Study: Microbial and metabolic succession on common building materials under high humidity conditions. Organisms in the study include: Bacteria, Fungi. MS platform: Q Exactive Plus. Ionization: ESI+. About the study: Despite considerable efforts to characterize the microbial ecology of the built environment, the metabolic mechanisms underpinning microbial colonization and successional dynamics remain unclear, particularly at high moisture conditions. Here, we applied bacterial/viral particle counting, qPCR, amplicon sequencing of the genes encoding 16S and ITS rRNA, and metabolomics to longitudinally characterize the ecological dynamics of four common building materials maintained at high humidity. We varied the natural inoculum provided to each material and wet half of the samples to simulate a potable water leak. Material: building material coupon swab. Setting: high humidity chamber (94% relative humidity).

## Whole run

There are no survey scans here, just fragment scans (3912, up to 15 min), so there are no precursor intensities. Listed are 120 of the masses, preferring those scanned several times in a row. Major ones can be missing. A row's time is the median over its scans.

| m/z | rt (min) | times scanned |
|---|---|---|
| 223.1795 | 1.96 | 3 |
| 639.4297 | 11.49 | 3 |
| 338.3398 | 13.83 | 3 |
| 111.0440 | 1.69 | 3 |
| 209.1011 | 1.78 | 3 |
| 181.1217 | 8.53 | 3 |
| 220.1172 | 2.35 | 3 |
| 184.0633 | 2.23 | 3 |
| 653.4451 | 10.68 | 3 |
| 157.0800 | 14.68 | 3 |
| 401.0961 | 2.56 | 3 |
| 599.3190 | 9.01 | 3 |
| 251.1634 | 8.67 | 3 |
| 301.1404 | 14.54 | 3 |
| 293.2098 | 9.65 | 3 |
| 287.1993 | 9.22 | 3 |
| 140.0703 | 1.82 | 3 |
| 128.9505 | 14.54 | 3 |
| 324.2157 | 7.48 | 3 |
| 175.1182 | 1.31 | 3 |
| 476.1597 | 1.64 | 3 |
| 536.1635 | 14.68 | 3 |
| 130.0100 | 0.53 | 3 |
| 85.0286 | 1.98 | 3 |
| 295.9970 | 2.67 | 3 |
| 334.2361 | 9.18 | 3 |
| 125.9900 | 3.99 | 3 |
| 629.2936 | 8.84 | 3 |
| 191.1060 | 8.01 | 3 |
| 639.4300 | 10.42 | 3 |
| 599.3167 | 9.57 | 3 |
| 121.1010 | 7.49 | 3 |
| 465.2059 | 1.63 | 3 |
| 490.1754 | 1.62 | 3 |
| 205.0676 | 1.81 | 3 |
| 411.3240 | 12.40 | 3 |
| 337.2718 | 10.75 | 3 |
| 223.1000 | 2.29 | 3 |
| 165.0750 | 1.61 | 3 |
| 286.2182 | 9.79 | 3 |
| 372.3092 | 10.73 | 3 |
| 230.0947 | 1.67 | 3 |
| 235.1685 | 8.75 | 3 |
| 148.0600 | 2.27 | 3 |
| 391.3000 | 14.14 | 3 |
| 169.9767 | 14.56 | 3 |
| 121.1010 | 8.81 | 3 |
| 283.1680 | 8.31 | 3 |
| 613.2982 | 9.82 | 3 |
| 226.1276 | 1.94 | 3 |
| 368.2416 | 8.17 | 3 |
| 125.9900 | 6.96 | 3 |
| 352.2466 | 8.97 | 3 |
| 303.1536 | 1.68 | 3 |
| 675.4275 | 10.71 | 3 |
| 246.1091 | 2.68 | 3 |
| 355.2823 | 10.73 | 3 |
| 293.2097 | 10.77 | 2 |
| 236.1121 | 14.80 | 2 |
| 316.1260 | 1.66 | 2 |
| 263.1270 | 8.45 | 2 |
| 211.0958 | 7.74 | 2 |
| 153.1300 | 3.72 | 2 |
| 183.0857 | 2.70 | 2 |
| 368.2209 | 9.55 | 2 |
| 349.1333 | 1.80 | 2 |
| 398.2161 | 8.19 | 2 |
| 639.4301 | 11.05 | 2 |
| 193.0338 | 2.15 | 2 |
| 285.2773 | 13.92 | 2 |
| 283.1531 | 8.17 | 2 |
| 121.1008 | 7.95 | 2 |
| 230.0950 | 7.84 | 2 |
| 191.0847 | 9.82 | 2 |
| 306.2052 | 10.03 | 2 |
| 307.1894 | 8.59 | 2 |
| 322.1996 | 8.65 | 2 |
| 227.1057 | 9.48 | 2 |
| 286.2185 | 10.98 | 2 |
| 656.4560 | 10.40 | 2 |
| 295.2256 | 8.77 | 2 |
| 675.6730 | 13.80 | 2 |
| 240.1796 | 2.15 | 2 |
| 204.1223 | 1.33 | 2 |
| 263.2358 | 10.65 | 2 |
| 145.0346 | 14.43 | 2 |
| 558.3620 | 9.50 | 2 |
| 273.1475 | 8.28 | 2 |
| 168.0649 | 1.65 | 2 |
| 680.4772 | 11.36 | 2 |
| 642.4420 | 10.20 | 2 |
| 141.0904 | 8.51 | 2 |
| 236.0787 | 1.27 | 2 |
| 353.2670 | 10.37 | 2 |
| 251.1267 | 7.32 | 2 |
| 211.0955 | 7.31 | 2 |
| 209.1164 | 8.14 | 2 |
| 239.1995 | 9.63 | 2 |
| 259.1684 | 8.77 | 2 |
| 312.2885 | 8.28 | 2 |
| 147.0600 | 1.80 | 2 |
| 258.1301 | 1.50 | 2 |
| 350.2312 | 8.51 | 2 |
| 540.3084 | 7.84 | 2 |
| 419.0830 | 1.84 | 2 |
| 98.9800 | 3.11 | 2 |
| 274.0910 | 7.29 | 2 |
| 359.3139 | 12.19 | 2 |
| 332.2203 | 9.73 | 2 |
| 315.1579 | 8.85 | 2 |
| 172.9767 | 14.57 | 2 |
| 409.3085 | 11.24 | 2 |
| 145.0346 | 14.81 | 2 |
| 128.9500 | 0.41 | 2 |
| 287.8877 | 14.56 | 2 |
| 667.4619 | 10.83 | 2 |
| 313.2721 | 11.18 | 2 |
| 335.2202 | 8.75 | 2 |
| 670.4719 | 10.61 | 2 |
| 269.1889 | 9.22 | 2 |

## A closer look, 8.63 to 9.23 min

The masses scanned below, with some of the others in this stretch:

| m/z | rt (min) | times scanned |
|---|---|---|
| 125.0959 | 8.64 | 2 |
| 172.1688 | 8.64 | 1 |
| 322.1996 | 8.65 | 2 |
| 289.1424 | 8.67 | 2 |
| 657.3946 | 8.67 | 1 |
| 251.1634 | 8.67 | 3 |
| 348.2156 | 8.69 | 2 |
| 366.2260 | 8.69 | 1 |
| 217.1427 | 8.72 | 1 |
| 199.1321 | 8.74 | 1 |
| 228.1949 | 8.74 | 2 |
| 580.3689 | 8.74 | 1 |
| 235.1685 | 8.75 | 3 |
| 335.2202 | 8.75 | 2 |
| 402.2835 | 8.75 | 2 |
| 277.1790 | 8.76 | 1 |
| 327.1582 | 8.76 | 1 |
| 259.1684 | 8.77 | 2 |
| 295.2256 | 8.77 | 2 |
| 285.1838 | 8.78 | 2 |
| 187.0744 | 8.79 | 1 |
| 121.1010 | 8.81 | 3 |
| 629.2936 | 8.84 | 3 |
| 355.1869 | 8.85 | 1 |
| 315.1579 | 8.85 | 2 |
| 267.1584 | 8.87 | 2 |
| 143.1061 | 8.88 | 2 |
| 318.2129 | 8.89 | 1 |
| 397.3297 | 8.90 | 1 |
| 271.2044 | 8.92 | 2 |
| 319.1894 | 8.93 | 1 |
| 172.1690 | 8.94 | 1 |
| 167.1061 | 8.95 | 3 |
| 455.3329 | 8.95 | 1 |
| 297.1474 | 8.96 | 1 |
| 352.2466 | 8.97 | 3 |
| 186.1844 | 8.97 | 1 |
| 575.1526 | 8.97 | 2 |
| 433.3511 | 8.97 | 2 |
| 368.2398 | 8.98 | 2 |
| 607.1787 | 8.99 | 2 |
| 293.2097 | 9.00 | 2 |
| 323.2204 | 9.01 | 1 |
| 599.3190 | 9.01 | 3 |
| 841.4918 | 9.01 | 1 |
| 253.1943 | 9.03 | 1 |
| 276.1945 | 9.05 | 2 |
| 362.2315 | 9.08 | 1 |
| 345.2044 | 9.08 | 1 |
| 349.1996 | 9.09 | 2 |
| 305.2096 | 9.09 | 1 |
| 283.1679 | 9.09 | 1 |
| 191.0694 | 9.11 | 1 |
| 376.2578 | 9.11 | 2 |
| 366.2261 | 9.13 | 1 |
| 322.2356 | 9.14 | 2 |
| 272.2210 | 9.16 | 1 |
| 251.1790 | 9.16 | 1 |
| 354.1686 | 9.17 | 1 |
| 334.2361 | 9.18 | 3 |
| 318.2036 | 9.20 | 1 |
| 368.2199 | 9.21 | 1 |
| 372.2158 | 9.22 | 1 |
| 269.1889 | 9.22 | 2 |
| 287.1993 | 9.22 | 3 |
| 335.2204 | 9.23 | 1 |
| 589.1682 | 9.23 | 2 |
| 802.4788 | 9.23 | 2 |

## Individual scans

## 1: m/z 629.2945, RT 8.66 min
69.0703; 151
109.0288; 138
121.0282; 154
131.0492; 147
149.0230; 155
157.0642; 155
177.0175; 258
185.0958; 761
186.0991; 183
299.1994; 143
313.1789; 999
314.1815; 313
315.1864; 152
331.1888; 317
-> Small ions: 109.0288 C6H5O2+, 69.0703 C5H9+. No formula scored well. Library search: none.

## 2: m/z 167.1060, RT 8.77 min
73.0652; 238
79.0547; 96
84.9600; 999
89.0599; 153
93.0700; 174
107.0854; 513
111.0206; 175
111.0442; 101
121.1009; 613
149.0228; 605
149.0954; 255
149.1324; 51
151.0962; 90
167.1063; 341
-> Ion C10H15O2+, likely [M+H]+ of C10H14O2; structure open.
Peak assignments:
167.1063 C10H15O2+ precursor
149.0954 C10H13O+ loss of H2O
121.1009 C9H13+ loss of CH2O2
111.0442 C6H7O2+ loss of C4H8
107.0854 C8H11+ loss of C2H4O2
93.0700 C7H9+ loss of C3H6O2
79.0547 C6H7+ loss of C4H8O2
73.0652 C4H9O+ loss of C6H6O
Candidates for C10H14O2 [M+H]+, with the chance of each:
C=C(C)C1CC(=O)C2(C)OC2C1: 0.18
Nepetalactone, CC1=COC(=O)C2C(C)CCC12: 0.11
Wine lactone, CC1=CC2OC(=O)C(C)C2CC1: 0.07
none of these: 0.64

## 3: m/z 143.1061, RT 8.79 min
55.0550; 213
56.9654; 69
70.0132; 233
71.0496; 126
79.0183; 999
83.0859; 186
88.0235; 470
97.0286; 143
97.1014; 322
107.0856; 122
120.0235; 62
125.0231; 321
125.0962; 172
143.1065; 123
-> Ion C8H15O2+, likely [M+H]+ of C8H14O2; structure open. Some main peaks are unassigned, so the spectrum may be mixed.

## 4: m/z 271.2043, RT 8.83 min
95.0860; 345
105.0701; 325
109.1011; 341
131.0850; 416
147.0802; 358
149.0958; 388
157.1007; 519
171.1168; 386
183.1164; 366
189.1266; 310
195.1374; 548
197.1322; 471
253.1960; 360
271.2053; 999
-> The ion is C19H27O+. Likely class: Prenol lipids.
Peak assignments:
271.2053 C19H27O+ precursor
253.1960 C19H25+ loss of H2O
197.1322 C15H17+ loss of C4H10O
189.1266 C13H17O+ loss of C6H10
183.1164 C14H15+ loss of C5H12O
171.1168 C13H15+
157.1007 C12H13+
149.0958 C10H13O+
147.0802 C10H11O+
131.0850 C10H11+
109.1011 C8H13+
105.0701 C8H9+
95.0860 C7H11+

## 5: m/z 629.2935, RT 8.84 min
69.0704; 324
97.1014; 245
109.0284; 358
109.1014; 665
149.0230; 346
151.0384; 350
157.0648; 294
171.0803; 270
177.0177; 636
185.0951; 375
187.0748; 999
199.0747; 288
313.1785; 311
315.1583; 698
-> Tentative composition C34H45O11+.
Peak assignments:
315.1583 C19H23O4+
313.1785 C20H25O3+
199.0747 C13H11O2+
187.0748 C12H11O2+
185.0951 C13H13O+
177.0177 C9H5O4+
171.0803 C12H11O+
157.0648 C11H9O+
151.0384 C8H7O3+
149.0230 C8H5O3+
109.1014 C8H13+
109.0284 C6H5O2+
97.1014 C7H13+
69.0704 C5H9+

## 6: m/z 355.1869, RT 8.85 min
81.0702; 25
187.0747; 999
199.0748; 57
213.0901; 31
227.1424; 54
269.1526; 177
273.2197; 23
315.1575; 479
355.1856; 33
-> Ion C20H28NaO4+, likely [M+Na]+ of C20H28O4; structure open.
Peak assignments:
355.1856 C20H28NaO4+ precursor
269.1526 C18H21O2+
227.1424 C16H19O+
199.0748 C13H11O2+
187.0747 C12H11O2+

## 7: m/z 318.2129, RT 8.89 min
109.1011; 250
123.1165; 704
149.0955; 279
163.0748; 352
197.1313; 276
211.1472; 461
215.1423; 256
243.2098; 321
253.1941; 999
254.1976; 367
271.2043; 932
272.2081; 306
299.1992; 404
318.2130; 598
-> Tentative composition C20H29O3+. The selected precursor is its M+1 isotope peak.

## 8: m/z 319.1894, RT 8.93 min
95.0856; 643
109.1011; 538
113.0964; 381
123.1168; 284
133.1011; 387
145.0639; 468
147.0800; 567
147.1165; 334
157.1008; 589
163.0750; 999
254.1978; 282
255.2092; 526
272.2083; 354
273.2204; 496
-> Ion C19H27O4+, likely [M+H]+ of C19H26O4; structure open.
Peak assignments:
163.0750 C10H11O2+
157.1008 C12H13+
147.1165 C11H15+
147.0800 C10H11O+
145.0639 C10H9O+
133.1011 C10H13+
123.1168 C9H15+
113.0964 C7H13O+
109.1011 C8H13+
95.0856 C7H11+

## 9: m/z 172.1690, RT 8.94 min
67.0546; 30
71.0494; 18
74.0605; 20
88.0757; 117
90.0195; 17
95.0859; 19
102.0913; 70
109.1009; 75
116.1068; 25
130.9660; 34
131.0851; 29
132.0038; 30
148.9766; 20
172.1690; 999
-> Ion C10H22NO+, likely [M+H]+ of C10H21NO; structure open.
Peak assignments:
172.1690 C10H22NO+ precursor
116.1068 C6H14NO+ loss of C4H8
109.1009 C8H13+
102.0913 C5H12NO+ loss of C5H10
95.0859 C7H11+
88.0757 C4H10NO+ loss of C6H12
74.0605 C3H8NO+ loss of C7H14
71.0494 C4H7O+
67.0546 C5H7+
Candidates for C10H21NO [M+H]+, with the chance of each:
Decanamide, CCCCCCCCCC(N)=O: 0.44
none of these: 0.56

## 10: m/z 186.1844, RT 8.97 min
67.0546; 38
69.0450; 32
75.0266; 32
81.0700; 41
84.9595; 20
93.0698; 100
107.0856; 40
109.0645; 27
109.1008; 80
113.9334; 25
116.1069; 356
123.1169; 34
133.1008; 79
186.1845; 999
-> Ion C11H24NO+, likely [M+H]+ of C11H23NO; structure open.
Peak assignments:
186.1845 C11H24NO+ precursor
123.1169 C9H15+
116.1069 C6H14NO+ loss of C5H10
109.1008 C8H13+
93.0698 C7H9+
81.0700 C6H9+
67.0546 C5H7+

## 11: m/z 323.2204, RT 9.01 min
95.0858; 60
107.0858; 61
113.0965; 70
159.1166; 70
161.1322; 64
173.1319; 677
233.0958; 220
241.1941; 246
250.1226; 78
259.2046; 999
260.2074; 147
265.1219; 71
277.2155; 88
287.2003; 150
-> Ion C19H31O4+, likely [M+H]+ of C19H30O4; structure open.
Peak assignments:
287.2003 C19H27O2+ loss of 2 H2O
277.2155 C18H29O2+ loss of CH2O2
259.2046 C18H27O+ loss of CH2O2 + H2O
241.1941 C18H25+
173.1319 C13H17+
161.1322 C12H17+
159.1166 C12H15+
113.0965 C7H13O+
107.0858 C8H11+
95.0858 C7H11+

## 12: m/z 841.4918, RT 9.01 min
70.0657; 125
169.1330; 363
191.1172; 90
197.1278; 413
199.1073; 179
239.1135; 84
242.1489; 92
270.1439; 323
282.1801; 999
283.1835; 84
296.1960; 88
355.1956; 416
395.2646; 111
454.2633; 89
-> Small ions: 70.0657 C4H8N+. No formula scored well. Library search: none.

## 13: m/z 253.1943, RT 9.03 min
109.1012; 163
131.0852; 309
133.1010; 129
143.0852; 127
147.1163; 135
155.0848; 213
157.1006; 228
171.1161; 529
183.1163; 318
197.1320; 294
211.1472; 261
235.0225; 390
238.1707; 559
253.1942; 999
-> The ion is C19H25+.
Peak assignments:
253.1942 C19H25+ precursor
238.1707 C18H22+•
211.1472 C16H19+ loss of C3H6
197.1320 C15H17+ loss of C4H8
183.1163 C14H15+ loss of C5H10
171.1161 C13H15+ loss of C6H10
157.1006 C12H13+ loss of C7H12
155.0848 C12H11+ loss of C7H14
147.1163 C11H15+
143.0852 C11H11+
133.1010 C10H13+
131.0852 C10H11+
109.1012 C8H13+

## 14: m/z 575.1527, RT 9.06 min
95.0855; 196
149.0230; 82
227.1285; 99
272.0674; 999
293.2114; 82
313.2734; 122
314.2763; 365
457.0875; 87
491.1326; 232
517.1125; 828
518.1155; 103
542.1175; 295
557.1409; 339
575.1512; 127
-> [M+H]+ of C31H26O11; a weak lead is Aurasperone F, COc1cc(OC)c2c(O)c3c(=O)cc(C)oc3c(-c3c(O)cc4cc5c(c(O)c4c3OC)C(=O)CC(C)(O)O5)c2c1 or something close to it. Likely class: Naphthopyrans.
Peak assignments:
575.1512 C31H27O11+ precursor
517.1125 C28H21O10+ loss of C3H6O
491.1326 C27H23O9+ loss of C4H4O2
272.0674 C15H12O5+•
149.0230 C8H5O3+
95.0855 C7H11+
Candidates for C31H26O11 [M+H]+, with the chance of each:
Aurasperone F, COc1cc(OC)c2c(O)c3c(=O)cc(C)oc3c(-c3c(O)cc4cc5c(c(O)c4c3OC)C(=O)CC(C)(O)O5)c2c1: 0.05
Nigerasperone C, COc1cc(OC)c2c(O)c3c(c(-c4c(OC)c5c(O)c6c(O)cc(C)oc6cc5cc4=O)c2c1)OC(C)(O)CC3=O: 0.04
COc1cc(OC)c2c(O)c3c(c(-c4c(O)cc5cc(O)c6c(=O)cc(C)oc6c5c4OC)c2c1)OC(C)(O)CC3=O: 0.04
none of these: 0.87

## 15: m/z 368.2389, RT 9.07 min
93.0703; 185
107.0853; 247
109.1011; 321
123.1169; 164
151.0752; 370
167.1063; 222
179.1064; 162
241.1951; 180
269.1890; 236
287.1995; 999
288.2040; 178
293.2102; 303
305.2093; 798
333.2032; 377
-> Neutral losses: H2O + NH3 to 333.2032. Small ions: 123.1169 C9H15+, 109.1011 C8H13+, 107.0853 C8H11+, 93.0703 C7H9+. No formula scored well. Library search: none.

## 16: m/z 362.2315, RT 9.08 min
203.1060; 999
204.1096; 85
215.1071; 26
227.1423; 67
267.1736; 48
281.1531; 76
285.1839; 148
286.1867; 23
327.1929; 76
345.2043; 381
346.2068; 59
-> Ion C21H32NO4+, likely [M+NH4]+ of C21H28O4; structure open. Likely class: Prenol lipids.
Peak assignments:
345.2043 C21H29O4+ loss of NH3
285.1839 C19H25O2+ loss of C2H7NO2
281.1531 C19H21O2+
267.1736 C19H23O+
227.1423 C16H19O+
203.1060 C13H15O2+
Candidates for C21H28O4 [M+NH4]+, with the chance of each:
COC(=O)C1(C)CCCC2(C)c3cc(OC)c(C(C)=O)cc3CCC12: 0.19
Methyl 15-hydroxy-7-oxodehydroabietate, COC(=O)C1(C)CCCC2(C)c3ccc(C(C)(C)O)cc3C(=O)CC12: 0.13
COC(=O)C1(C)CCCC2(C)c3cc(O)c(C(C)C)cc3C(=O)CC12: 0.05
none of these: 0.63

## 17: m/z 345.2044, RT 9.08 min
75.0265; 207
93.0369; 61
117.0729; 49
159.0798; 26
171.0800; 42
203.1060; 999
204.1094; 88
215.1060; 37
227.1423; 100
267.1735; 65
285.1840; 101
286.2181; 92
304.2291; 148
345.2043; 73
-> Elutes with scan 16, and the two masses fit one molecule, C21H28O4, as [M+NH4]+ there and [M+H]+ here. That would make the ion C21H29O4+.
Peak assignments:
345.2043 C21H29O4+ precursor
285.1840 C19H25O2+ loss of C2H4O2
267.1735 C19H23O+ loss of C2H6O3
227.1423 C16H19O+
203.1060 C13H15O2+
171.0800 C12H11O+
Candidates for C21H28O4 [M+H]+, with the chance of each:
Methyl 15-hydroxy-7-oxodehydroabietate, COC(=O)C1(C)CCCC2(C)c3ccc(C(C)(C)O)cc3C(=O)CC12: 0.44
COC(=O)C1(C)CCCC2(C)c3cc(OC)c(C(C)=O)cc3CCC12: 0.10
COC(=O)C1(C)CCCC2(C)c3cc(O)c(C(C)C)cc3C(=O)CC12: 0.05
none of these: 0.41

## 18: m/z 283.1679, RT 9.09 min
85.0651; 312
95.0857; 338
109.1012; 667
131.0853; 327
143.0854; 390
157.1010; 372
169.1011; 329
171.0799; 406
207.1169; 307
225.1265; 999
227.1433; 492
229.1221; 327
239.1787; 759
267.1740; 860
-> Tentative composition C19H23O2+.
Peak assignments:
239.1787 C18H23+ loss of CO2
229.1221 C15H17O2+ loss of C4H6
227.1433 C16H19O+ loss of C3H4O
225.1265 C16H17O+ loss of C3H6O
207.1169 C16H15+ loss of C3H8O2
171.0799 C12H11O+
169.1011 C13H13+
157.1010 C12H13+
143.0854 C11H11+
131.0853 C10H11+
109.1012 C8H13+
95.0857 C7H11+
85.0651 C5H9O+

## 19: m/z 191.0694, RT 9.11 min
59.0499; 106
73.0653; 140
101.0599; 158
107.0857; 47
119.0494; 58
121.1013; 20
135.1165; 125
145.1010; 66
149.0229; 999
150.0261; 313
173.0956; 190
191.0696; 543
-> Tentative composition C11H11O3+.
Peak assignments:
191.0696 C11H11O3+ precursor
149.0229 C8H5O3+ loss of C3H6
119.0494 C8H7O+ loss of C3H4O2
107.0857 C8H11+ loss of C3O3
59.0499 C3H7O+

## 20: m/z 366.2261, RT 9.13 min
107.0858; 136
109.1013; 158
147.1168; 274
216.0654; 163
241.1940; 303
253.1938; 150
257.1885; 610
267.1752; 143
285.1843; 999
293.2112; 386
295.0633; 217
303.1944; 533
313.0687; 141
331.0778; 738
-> Ion C20H32NO5+, likely [M+NH4]+ of C20H28O5; structure open.
Peak assignments:
303.1944 C19H27O3+ loss of CH5NO2
293.2112 C18H29O3+ loss of C2H3NO2
285.1843 C19H25O2+
267.1752 C19H23O+
253.1938 C19H25+
241.1940 C18H25+
147.1168 C11H15+
109.1013 C8H13+
107.0858 C8H11+
Candidates for C20H28O5 [M+NH4]+, with the chance of each:
Gibberellin A53, C=C1CC23CC1(O)CCC2C1(C)CCCC(C)(C(=O)O)C1C3C(=O)O: 0.07
C=C1CC2(C(=O)O)CC1CCC2C1(C)CCCC2(C)C(=O)OC(O)C21: 0.06
none of these: 0.87

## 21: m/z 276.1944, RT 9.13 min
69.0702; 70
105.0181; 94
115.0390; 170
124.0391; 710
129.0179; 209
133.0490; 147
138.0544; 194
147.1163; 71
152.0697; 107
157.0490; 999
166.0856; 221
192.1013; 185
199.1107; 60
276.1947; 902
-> The ion is C17H26NO2+. Another ion of the same compound would help confirm this.

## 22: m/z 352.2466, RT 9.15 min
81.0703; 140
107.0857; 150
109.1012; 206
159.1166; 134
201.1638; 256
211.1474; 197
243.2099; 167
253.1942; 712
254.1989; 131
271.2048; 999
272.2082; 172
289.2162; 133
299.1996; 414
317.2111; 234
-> Ion C20H34NO4+, likely [M+NH4]+ of C20H30O4; structure open.
Peak assignments:
317.2111 C20H29O3+ loss of H2O + NH3
299.1996 C20H27O2+ loss of 2 H2O + NH3
289.2162 C19H29O2+ loss of CH5NO2
271.2048 C19H27O+
253.1942 C19H25+
243.2099 C18H27+
201.1638 C15H21+
159.1166 C12H15+
109.1012 C8H13+
107.0857 C8H11+
81.0703 C6H9+
Candidates for C20H30O4 [M+NH4]+, with the chance of each:
CC12CCC3(C1)C(=O)CC1C(C)(C(=O)O)CCCC1(C)C3C(O)C2: 0.06
CC12CCOC1C1C(=O)CC3C(C)(C(=O)O)CCCC3(C)C1CC2: 0.05
none of these: 0.89

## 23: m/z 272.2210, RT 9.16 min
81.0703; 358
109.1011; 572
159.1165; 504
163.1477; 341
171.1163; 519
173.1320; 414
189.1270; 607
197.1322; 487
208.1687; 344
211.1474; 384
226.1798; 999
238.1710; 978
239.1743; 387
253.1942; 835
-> The ion is C15H30NO3+.

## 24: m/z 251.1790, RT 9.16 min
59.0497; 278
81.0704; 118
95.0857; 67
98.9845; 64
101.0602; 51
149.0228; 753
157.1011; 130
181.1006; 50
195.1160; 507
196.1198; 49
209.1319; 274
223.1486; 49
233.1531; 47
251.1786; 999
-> Tentative composition C19H23+. Possibly formed in the source.

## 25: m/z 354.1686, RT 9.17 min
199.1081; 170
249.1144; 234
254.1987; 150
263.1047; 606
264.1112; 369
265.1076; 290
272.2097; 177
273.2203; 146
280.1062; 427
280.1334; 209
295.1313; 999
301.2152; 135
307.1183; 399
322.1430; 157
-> Neutral losses: CH4O to 322.1430. No formula scored well. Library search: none.

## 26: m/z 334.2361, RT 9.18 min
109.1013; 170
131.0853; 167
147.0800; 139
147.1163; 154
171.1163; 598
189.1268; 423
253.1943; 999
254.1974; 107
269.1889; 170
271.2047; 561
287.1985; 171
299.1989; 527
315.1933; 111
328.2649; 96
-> Ion C20H32NO3+, likely [M+NH4]+ of C20H28O3; structure open.
Peak assignments:
271.2047 C19H27O+ loss of CH5NO2
269.1889 C19H25O+
253.1943 C19H25+
189.1268 C13H17O+
171.1163 C13H15+
147.1163 C11H15+
147.0800 C10H11O+
131.0853 C10H11+
109.1013 C8H13+
Candidates for C20H28O3 [M+NH4]+, with the chance of each:
CC(C)(O)c1ccc2c(c1)CCC1C(C)(C(=O)O)CCCC21C: 0.28
Majusanic acid E, CC(CO)c1ccc2c(c1)CCC1C(C)(C(=O)O)CCCC21C: 0.04
none of these: 0.68

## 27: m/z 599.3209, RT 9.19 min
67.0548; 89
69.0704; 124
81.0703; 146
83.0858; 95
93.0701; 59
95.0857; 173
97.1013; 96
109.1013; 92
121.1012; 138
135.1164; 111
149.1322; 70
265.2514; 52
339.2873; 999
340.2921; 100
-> The ion is C27H52O12P+.

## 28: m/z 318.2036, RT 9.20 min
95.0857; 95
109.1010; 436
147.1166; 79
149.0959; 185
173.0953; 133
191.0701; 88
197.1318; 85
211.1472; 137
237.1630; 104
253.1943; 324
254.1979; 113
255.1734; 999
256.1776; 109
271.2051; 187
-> Ion C19H28NO3+, likely [M+NH4]+ of C19H24O3; structure open.
Peak assignments:
255.1734 C18H23O+ loss of CH5NO2
237.1630 C18H21+
211.1472 C16H19+
197.1318 C15H17+
191.0701 C11H11O3+
173.0953 C12H13O+
149.0959 C10H13O+
147.1166 C11H15+
109.1010 C8H13+
95.0857 C7H11+
Candidates for C19H24O3 [M+NH4]+, with the chance of each:
Angustanoic acid G, CC(=O)c1ccc2c(c1)CCC1C(C)(C(=O)O)CCCC21C: 0.22
none of these: 0.78

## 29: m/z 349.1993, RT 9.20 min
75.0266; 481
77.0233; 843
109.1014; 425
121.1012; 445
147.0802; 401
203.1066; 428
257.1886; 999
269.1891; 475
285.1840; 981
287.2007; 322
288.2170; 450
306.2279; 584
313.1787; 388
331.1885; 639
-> The ion is C20H29O5+.
Peak assignments:
313.1787 C20H25O3+ loss of 2 H2O
287.2007 C19H27O2+ loss of CH2O3
285.1840 C19H25O2+ loss of CH2O2 + H2O
269.1891 C19H25O+ loss of CH4O4
257.1886 C18H25O+ loss of C2H4O4
203.1066 C13H15O2+
147.0802 C10H11O+
121.1012 C9H13+
109.1014 C8H13+
77.0233 C2H5O3+

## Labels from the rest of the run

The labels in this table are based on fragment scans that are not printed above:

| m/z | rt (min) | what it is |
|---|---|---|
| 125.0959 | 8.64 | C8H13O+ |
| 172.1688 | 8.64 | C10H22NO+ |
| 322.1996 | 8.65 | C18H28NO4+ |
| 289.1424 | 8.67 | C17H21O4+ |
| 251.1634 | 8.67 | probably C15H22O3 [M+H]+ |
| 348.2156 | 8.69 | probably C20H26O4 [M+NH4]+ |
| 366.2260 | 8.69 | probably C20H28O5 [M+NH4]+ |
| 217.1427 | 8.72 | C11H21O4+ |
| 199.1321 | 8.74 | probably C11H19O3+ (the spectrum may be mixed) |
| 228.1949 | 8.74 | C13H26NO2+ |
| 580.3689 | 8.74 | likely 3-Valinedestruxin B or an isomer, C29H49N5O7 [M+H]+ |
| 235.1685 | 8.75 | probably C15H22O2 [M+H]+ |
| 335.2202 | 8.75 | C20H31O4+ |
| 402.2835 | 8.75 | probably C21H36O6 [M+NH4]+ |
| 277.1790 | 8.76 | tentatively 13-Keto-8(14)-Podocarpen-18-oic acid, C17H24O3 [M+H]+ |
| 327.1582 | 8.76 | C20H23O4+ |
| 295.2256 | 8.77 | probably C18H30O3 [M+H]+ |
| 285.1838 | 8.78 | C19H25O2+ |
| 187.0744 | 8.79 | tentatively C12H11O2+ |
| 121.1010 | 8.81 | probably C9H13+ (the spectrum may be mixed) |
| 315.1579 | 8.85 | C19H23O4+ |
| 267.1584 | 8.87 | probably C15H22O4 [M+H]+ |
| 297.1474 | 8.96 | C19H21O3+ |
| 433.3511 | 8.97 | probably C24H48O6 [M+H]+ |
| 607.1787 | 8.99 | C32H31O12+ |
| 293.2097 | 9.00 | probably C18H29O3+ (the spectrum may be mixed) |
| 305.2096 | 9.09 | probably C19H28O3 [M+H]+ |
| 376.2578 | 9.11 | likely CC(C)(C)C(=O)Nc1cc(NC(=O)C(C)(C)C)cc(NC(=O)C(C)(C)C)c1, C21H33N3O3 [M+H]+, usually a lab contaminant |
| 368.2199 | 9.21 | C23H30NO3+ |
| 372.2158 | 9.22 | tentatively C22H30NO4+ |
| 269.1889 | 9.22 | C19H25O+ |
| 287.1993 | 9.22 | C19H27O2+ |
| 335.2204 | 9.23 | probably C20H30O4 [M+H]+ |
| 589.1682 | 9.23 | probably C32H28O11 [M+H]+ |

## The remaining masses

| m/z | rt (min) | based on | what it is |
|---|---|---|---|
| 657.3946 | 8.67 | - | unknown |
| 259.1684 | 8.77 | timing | probably [M+H-H2O]+ of the molecule that gives 277.1790 (tentatively 13-Keto-8(14)-Podocarpen-18-oic acid) |
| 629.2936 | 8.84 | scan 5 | tentatively C34H45O11+ |
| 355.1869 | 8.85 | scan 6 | probably C20H28O4 [M+Na]+ |
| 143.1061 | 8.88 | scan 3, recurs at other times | probably C8H14O2 [M+H]+ (the spectrum may be mixed) (perhaps background, or a peak's tail) |
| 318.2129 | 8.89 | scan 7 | perhaps an isotope peak of C20H29O3+ |
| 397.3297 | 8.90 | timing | probably [M+H-2H2O]+ of the molecule that gives 433.3511 (C24H48O6) |
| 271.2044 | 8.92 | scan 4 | C19H27O+ |
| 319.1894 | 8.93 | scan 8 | probably C19H26O4 [M+H]+ |
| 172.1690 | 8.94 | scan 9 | probably C10H21NO [M+H]+ |
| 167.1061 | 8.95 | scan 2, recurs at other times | probably C10H14O2 [M+H]+ (perhaps background, or a peak's tail) |
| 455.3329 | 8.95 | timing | probably [M+Na]+ of the molecule that gives 433.3511 (C24H48O6) |
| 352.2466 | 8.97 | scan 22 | probably C20H30O4 [M+NH4]+ |
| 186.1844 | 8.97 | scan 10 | probably C11H23NO [M+H]+ |
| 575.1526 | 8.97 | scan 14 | tentatively Aurasperone F or an isomer, C31H26O11 [M+H]+ |
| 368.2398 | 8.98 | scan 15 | unknown |
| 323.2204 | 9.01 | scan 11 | probably C19H30O4 [M+H]+ |
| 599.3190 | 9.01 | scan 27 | probably C27H52O12P+ |
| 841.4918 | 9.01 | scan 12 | unknown |
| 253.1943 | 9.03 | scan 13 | C19H25+ |
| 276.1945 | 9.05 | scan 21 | probably C17H26NO2+ |
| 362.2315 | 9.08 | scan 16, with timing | probably [M+NH4]+ of the molecule that gives 345.2044 (C21H28O4) |
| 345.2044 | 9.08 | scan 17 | probably C21H28O4 [M+H]+ |
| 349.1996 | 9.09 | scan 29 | C20H29O5+ |
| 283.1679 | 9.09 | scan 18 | tentatively C19H23O2+ |
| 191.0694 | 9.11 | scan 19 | tentatively C11H11O3+ |
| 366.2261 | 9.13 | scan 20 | probably C20H28O5 [M+NH4]+ |
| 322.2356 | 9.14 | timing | probably [M+NH4]+ of the molecule that gives 305.2096 (C19H28O3) |
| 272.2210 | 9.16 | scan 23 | probably C15H30NO3+ |
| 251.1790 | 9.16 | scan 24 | tentatively C19H23+ |
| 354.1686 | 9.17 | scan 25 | unknown |
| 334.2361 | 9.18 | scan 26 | probably C20H28O3 [M+NH4]+ |
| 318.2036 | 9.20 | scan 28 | probably C19H24O3 [M+NH4]+ |
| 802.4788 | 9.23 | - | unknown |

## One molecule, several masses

- At 8.76 min, 2 masses probably come from one molecule, tentatively 13-Keto-8(14)-Podocarpen-18-oic acid (C17H24O3): 277.1790 [M+H]+ and 259.1684 [M+H-H2O]+.
- At 8.97 min, 3 masses probably come from one molecule, C24H48O6: 433.3511 [M+H]+, 455.3329 [M+Na]+ and 397.3297 [M+H-2H2O]+.
- At 9.08 min, 2 masses probably come from one molecule, C21H28O4: 345.2044 [M+H]+ and 362.2315 [M+NH4]+.
- At 9.09 min, 2 masses probably come from one molecule, C19H28O3: 305.2096 [M+H]+ and 322.2356 [M+NH4]+.